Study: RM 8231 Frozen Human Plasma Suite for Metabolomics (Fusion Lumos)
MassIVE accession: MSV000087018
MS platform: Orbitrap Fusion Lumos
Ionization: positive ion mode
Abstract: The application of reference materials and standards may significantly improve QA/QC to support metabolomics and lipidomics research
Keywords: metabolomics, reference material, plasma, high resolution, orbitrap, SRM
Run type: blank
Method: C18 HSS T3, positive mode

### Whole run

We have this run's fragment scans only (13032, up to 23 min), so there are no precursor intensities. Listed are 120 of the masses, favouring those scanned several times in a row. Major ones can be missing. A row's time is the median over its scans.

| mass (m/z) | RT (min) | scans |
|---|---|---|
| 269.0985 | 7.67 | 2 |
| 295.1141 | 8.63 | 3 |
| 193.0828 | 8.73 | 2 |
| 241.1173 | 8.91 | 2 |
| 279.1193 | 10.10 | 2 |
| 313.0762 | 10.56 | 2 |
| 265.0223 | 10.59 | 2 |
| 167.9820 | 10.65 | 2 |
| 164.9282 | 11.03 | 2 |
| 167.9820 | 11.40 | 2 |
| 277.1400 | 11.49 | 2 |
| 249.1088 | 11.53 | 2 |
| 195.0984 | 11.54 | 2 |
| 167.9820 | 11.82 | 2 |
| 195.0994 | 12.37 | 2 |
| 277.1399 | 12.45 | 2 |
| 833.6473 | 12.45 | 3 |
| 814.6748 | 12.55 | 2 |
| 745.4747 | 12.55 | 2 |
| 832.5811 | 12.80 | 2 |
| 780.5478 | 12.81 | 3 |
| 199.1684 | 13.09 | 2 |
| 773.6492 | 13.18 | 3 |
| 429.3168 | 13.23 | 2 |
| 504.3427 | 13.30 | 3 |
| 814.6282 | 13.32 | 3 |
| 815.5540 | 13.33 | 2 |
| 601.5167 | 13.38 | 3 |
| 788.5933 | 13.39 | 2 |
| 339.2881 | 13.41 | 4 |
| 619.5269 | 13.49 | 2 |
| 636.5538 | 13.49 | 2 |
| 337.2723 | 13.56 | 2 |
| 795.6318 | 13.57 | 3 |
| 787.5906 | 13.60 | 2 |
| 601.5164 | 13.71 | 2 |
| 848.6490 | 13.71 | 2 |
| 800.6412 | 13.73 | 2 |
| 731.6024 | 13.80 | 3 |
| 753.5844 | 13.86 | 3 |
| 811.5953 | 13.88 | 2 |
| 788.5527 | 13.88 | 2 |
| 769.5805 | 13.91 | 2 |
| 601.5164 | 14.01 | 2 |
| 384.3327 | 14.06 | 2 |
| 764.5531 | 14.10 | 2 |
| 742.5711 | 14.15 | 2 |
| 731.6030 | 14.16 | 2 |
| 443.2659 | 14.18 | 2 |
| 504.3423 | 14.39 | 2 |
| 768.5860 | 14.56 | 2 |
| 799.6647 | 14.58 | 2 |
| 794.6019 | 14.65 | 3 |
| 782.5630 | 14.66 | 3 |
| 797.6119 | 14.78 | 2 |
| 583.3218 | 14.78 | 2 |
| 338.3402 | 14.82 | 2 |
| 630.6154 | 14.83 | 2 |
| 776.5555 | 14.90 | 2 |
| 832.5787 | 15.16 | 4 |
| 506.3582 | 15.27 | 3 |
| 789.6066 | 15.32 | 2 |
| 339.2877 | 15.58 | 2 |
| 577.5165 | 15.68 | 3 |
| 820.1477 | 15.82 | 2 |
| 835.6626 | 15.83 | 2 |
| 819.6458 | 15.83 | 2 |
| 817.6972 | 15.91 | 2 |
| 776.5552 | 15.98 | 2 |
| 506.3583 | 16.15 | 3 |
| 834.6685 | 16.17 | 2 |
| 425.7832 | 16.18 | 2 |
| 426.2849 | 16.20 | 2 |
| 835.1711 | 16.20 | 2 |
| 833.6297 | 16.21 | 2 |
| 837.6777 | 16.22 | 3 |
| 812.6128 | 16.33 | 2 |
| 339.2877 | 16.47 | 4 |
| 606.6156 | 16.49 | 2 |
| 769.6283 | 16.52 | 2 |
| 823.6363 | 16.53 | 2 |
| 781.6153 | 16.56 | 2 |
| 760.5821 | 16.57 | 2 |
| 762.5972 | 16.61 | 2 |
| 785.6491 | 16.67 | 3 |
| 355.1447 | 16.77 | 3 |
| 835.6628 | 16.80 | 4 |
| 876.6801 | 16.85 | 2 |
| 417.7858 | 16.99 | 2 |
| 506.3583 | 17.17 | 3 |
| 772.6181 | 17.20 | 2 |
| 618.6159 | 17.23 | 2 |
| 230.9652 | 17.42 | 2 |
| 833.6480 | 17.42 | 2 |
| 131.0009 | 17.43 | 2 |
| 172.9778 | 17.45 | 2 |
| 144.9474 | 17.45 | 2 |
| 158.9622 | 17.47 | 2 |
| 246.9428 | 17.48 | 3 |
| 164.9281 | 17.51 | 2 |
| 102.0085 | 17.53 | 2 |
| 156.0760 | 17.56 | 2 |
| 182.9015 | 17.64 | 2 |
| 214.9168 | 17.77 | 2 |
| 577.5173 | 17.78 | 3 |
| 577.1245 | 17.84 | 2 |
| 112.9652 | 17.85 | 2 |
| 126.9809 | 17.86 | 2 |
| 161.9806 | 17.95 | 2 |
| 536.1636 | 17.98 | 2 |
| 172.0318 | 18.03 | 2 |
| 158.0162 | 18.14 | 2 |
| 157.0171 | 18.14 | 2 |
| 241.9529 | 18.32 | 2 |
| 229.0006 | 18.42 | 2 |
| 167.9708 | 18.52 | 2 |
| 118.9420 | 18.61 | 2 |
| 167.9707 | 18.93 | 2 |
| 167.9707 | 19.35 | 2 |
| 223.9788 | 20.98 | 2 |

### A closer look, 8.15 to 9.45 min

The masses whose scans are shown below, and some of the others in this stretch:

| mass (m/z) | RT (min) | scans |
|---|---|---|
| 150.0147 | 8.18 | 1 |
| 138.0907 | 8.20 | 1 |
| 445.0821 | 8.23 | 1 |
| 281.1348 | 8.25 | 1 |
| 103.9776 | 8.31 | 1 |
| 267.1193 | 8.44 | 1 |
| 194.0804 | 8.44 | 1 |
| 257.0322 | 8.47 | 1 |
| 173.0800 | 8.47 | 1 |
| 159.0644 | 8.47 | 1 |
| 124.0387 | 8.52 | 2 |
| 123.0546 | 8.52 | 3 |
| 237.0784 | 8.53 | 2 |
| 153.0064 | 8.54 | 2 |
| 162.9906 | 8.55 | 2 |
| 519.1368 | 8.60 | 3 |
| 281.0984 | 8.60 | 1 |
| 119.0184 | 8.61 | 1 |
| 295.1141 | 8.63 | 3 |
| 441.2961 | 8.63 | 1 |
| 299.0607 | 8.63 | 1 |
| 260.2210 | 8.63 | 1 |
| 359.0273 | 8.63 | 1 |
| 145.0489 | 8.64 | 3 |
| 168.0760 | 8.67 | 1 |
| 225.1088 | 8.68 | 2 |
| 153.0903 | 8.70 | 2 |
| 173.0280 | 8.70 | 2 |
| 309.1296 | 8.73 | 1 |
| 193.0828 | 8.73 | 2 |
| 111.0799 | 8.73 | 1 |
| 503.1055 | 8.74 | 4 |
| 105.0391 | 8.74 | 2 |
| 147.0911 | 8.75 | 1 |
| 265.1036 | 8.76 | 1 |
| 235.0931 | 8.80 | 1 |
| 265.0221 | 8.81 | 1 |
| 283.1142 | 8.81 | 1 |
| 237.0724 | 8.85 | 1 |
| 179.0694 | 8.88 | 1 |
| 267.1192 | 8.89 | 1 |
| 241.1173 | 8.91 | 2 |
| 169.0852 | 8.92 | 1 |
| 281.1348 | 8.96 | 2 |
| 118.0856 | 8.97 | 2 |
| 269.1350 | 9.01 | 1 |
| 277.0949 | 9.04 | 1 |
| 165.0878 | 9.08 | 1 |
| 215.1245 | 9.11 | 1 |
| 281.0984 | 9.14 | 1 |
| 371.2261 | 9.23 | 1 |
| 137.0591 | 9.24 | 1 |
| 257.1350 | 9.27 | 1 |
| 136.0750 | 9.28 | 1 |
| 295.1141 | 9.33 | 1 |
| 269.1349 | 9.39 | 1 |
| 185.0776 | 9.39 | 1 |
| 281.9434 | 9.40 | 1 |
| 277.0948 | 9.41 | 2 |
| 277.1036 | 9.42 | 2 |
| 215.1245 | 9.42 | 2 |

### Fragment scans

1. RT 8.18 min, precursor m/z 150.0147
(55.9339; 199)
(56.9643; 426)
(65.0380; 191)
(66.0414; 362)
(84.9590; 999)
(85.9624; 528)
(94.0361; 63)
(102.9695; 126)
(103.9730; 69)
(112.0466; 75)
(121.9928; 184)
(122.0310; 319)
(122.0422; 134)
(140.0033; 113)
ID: Formula: undetermined. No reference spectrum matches.

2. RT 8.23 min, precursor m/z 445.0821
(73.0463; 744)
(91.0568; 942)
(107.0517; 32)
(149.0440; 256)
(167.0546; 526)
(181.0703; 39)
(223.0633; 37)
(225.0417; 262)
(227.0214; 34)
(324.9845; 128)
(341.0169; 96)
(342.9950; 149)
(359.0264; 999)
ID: Reads as siloxane background ion. (p = 0.95)

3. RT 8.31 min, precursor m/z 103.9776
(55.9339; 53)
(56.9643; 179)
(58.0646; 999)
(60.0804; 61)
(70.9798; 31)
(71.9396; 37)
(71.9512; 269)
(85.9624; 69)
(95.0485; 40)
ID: Neutral losses: CH4O to 71.9512. Formula: undetermined. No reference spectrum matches.

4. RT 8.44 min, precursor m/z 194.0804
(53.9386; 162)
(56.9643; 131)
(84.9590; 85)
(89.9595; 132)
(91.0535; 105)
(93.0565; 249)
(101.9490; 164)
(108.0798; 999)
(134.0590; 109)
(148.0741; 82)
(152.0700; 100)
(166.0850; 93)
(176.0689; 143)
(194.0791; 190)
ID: Ion C10H12NO3+, likely [M+H]+ of C10H11NO3; structure open. (p = 0.99).
Peak formulas, by exact mass:
  194.0791 C10H12NO3+ (precursor)
  176.0689 C10H10NO2+ loss of H2O
  166.0850 C9H12NO2+ loss of CO
  152.0700 C8H10NO2+ loss of C2H2O
  148.0741 C9H10NO+ loss of CH2O2
  134.0590 C8H8NO+ loss of C2H4O2
  108.0798 C7H10N+ loss of C3H2O3
  93.0565 C6H7N+•
  91.0535 C7H7+ loss of C3H5NO3

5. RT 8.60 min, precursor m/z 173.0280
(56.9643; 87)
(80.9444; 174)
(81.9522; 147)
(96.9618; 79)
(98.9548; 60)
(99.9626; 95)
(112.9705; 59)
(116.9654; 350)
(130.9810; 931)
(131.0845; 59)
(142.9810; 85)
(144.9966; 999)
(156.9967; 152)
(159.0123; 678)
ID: Reads as inorganic or metal-containing ion. A better scan would help confirm this. (p = 0.78)

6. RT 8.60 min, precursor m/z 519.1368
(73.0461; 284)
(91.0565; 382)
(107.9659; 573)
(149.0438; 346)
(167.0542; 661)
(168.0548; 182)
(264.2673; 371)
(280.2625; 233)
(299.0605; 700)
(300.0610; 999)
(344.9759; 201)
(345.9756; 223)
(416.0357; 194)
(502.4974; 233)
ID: Formula: undetermined. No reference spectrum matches.

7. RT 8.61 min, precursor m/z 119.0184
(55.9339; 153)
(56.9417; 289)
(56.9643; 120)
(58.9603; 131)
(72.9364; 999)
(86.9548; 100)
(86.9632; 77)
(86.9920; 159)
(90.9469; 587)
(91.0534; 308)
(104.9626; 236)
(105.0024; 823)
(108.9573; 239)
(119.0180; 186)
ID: Probably not a sample metabolite as such: magnesium adduct ion, MgC2H7O4+. (p = 0.87)

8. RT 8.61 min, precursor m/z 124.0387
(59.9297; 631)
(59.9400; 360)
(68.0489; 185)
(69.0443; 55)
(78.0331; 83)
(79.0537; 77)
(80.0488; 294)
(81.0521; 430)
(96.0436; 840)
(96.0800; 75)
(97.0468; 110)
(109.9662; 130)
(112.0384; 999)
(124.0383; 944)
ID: Ion C6H6NO2+, likely [M+H]+ of C6H5NO2; structure open. (p = 0.72).
Candidates for C6H5NO2 [M+H]+, with the chance of each:
  0.22 nicotinic acid, O=C(O)c1cccnc1
  0.11 5-hydroxypyridine-2-carbaldehyde, O=Cc1ccc(O)cn1
  0.67 not listed
Peak formulas, by exact mass:
  124.0383 C6H6NO2+ (precursor)
  96.0436 C5H6NO+ loss of CO
  80.0488 C5H6N+ loss of CO2
  78.0331 C5H4N+ loss of CH2O2
  68.0489 C4H6N+ loss of C2O2

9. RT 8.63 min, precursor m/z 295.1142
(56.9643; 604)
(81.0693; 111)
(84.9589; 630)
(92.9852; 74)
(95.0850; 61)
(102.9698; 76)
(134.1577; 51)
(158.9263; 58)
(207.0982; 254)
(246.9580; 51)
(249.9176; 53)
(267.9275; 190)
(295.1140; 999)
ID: Low-mass fragments fit 95.0850 C7H11+, 81.0693 C6H9+. Formula: undetermined. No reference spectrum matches.

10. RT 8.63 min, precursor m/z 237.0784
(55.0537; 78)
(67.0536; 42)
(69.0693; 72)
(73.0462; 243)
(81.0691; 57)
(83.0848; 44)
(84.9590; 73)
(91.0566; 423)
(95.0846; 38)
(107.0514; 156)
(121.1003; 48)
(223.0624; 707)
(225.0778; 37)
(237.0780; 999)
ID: Reads as siloxane background ion. (p = 0.95)

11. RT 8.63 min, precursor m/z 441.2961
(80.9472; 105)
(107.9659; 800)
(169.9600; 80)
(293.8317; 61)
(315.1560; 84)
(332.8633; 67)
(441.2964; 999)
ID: Best ion formula, uncertain: C26H42NaO4+.

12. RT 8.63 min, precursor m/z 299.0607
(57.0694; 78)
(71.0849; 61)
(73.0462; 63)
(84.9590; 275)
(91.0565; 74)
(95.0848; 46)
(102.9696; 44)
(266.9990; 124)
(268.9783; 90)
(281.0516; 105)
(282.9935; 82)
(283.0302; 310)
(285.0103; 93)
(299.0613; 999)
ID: Low-mass fragments fit 95.0848 C7H11+, 71.0849 C5H11+, 57.0694 C4H9+. Formula: undetermined. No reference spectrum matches.

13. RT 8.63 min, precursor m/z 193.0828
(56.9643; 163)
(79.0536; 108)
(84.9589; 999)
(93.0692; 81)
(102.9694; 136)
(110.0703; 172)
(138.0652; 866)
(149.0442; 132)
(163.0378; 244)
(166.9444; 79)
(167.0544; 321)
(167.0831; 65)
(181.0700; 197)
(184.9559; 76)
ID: Best ion formula, uncertain: C9H14NaO3+. Another ion of the same compound would help confirm this. Much of the strong signal is not assigned to this ion.

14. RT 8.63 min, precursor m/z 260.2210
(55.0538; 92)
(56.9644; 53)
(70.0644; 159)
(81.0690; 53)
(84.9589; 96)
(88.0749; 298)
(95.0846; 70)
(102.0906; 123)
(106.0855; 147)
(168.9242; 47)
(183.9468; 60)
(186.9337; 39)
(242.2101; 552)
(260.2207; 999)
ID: Composition C14H30NO3+; not identified further. (p = 1.00).
Peak formulas, by exact mass:
  260.2207 C14H30NO3+ (precursor)
  242.2101 C14H28NO2+ loss of H2O
  95.0846 C7H11+
  81.0690 C6H9+
  55.0538 C4H7+

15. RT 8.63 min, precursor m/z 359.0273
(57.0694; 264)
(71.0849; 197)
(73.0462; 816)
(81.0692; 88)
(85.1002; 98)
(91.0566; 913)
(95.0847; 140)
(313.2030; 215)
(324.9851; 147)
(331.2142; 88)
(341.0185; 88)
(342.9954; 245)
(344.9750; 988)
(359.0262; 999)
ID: Low-mass fragments fit 95.0847 C7H11+, 85.1002 C6H13+, 81.0692 C6H9+, 71.0849 C5H11+, 57.0694 C4H9+. Formula: undetermined. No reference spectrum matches.

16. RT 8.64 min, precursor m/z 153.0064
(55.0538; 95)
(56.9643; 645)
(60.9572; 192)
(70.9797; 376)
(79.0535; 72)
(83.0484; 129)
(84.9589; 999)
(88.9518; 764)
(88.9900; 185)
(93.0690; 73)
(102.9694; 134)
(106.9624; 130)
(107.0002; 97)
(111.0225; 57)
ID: Neutral losses: CH2O2 + H2O to 88.9900. Formula: undetermined. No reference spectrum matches.

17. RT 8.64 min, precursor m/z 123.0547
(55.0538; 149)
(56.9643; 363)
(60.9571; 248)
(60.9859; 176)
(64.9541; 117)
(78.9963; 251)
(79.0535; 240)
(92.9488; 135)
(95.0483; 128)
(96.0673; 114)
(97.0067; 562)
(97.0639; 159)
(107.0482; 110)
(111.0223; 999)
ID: Composition C6H7N2O+; not identified further. A better scan would help confirm this. Much of the strong signal is not assigned to this ion.

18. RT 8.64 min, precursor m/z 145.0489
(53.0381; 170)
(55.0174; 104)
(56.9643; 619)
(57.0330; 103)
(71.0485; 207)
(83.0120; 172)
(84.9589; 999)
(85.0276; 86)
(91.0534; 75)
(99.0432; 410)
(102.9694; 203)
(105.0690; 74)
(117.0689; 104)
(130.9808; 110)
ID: Composition C6H9O4+; not identified further. Much of the strong signal is not assigned to this ion.

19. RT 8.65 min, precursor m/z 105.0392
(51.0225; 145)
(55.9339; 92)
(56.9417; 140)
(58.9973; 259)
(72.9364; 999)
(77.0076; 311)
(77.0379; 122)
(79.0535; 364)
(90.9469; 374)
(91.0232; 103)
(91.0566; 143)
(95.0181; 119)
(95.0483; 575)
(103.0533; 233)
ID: Neutral losses: C2H4 to 77.0076, C2H6O to 58.9973. Formula: undetermined. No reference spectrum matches.

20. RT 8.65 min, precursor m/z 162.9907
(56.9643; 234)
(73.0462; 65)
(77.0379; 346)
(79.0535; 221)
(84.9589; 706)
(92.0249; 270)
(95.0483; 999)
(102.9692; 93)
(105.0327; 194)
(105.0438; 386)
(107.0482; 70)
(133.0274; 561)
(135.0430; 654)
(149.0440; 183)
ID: Probably not a sample metabolite as such: calcium adduct ion, CaC3H7O5+. (p = 0.51)

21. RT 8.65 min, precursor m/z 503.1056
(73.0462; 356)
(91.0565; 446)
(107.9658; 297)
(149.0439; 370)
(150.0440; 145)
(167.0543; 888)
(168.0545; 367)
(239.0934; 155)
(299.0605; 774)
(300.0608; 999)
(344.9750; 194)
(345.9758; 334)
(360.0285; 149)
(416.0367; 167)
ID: Reads as siloxane background ion. (p = 0.95)

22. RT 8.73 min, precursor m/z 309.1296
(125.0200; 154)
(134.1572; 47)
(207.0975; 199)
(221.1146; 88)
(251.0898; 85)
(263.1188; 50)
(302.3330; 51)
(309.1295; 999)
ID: Ion C14H22NaO6+, likely [M+Na]+ of C14H22O6; structure open. (p = 0.97).
Candidates for C14H22O6 [M+Na]+, with the chance of each:
  0.05 5-(3-oxobutanoyloxy)hexan-2-yl 3-oxobutanoate, CC(=O)CC(=O)OC(C)CCC(C)OC(=O)CC(C)=O
  0.04 [3-methyl-5-(3-oxobutanoyloxy)pentyl] 3-oxobutanoate, CC(=O)CC(=O)OCCC(C)CCOC(=O)CC(C)=O
  0.04 1-(3-oxobutanoyloxy)hexyl 3-oxobutanoate, CCCCCC(OC(=O)CC(C)=O)OC(=O)CC(C)=O
  0.03 6-(3-oxobutanoyloxy)hexyl 3-oxobutanoate, CC(=O)CC(=O)OCCCCCCOC(=O)CC(C)=O
  0.84 not listed
Peak formulas, by exact mass:
  309.1295 C14H22NaO6+ (precursor)
  221.1146 C13H17O3+
  207.0975 C10H16NaO3+ loss of C4H6O3
  125.0200 C4H6NaO3+ loss of C10H16O3

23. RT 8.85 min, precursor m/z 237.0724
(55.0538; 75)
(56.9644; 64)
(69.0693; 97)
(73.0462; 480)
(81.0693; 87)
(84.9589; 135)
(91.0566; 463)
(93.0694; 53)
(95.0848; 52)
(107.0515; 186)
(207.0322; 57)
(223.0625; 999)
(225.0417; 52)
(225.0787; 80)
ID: Reads as siloxane background ion. (p = 0.95)

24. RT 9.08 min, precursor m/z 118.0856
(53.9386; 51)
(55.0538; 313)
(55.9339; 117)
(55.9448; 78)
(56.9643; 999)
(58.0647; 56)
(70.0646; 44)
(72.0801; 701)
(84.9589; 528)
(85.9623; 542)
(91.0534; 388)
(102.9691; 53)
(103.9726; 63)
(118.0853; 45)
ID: Best ion formula, uncertain: C5H12NO2+. Much of the strong signal is not assigned to this ion.

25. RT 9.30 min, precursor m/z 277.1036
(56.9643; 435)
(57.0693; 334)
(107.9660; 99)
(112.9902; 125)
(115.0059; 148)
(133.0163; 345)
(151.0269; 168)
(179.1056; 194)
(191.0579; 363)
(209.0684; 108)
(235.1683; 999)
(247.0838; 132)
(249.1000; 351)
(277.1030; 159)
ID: Best ion formula, uncertain: C13H18NaO5+. Another ion of the same compound would help confirm this. Much of the strong signal is not assigned to this ion.

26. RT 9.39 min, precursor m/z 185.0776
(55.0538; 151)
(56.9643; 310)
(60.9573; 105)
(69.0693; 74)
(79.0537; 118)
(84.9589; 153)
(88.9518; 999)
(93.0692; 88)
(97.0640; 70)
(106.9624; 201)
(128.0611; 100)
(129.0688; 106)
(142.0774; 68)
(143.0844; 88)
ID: Low-mass fragments fit 69.0693 C5H9+, 55.0538 C4H7+. Formula: undetermined. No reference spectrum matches.

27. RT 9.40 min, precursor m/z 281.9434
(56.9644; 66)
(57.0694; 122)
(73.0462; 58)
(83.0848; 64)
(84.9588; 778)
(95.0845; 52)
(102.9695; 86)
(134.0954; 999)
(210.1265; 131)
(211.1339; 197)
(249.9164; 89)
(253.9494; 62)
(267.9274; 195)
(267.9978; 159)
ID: Low-mass fragments fit 57.0694 C4H9+. Formula: undetermined. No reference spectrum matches.

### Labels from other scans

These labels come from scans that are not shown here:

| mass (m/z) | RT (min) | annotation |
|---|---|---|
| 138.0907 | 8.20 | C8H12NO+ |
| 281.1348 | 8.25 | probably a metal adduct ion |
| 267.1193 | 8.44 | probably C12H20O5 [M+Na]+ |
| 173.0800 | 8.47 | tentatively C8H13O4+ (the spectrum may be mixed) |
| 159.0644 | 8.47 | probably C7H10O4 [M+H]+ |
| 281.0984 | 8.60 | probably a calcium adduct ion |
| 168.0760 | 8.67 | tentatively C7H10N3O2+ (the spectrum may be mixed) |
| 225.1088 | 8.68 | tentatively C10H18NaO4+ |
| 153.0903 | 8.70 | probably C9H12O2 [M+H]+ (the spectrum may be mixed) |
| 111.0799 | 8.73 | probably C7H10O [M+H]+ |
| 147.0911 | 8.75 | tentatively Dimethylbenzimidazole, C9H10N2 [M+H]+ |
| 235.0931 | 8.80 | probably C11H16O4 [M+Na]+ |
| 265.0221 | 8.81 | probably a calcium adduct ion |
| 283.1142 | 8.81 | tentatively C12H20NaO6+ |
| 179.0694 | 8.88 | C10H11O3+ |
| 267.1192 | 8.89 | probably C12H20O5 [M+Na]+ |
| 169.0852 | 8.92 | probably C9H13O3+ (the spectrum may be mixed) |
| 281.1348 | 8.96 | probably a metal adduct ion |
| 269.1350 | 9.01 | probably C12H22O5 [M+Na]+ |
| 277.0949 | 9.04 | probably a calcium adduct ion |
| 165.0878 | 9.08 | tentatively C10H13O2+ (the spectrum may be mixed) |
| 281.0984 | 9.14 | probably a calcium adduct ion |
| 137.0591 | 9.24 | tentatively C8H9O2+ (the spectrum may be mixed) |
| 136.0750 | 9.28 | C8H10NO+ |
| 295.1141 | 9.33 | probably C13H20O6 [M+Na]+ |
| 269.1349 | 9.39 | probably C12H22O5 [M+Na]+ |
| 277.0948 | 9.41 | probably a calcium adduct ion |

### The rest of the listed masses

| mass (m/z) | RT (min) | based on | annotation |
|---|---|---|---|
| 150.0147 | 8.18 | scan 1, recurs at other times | unknown (perhaps background, or a peak's tail) |
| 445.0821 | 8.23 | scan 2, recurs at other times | probably a siloxane background ion (perhaps background, or a peak's tail) |
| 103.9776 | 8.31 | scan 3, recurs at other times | unknown (perhaps background, or a peak's tail) |
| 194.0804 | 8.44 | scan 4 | probably C10H11NO3 [M+H]+ |
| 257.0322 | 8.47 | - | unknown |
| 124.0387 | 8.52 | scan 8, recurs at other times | probably C6H5NO2 [M+H]+ (perhaps background, or a peak's tail) |
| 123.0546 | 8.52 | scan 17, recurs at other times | probably C6H7N2O+ (the spectrum may be mixed) (perhaps background, or a peak's tail) |
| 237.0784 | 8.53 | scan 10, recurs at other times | probably a siloxane background ion (perhaps background, or a peak's tail) |
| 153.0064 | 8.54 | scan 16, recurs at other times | unknown (perhaps background, or a peak's tail) |
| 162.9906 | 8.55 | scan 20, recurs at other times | probably a calcium adduct ion (perhaps background, or a peak's tail) |
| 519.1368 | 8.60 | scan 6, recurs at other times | unknown (perhaps background, or a peak's tail) |
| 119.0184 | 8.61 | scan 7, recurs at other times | probably a magnesium adduct ion (perhaps background, or a peak's tail) |
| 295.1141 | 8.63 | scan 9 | unknown |
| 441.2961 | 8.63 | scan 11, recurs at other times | tentatively C26H42NaO4+ (perhaps background, or a peak's tail) |
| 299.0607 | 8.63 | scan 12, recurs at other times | unknown (perhaps background, or a peak's tail) |
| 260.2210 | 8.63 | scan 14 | C14H30NO3+ |
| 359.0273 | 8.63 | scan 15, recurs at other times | unknown (perhaps background, or a peak's tail) |
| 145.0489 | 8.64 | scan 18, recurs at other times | probably C6H9O4+ (the spectrum may be mixed) (perhaps background, or a peak's tail) |
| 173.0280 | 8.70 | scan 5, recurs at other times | probably an inorganic or metal-containing ion (perhaps background, or a peak's tail) |
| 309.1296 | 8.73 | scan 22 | probably C14H22O6 [M+Na]+ |
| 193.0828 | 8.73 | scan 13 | tentatively C9H14NaO3+ (the spectrum may be mixed) |
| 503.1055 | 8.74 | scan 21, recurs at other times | probably a siloxane background ion (perhaps background, or a peak's tail) |
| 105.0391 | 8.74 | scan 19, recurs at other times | unknown (perhaps background, or a peak's tail) |
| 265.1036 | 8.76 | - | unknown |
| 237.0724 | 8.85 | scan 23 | probably a siloxane background ion |
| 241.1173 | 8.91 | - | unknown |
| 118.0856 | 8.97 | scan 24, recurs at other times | tentatively C5H12NO2+ (the spectrum may be mixed) (perhaps background, or a peak's tail) |
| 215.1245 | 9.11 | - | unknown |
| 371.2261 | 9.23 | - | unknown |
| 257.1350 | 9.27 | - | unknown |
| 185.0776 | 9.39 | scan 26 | unknown |
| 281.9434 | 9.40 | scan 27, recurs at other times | unknown (perhaps background, or a peak's tail) |
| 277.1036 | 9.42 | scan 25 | tentatively C13H18NaO5+ (the spectrum may be mixed) |
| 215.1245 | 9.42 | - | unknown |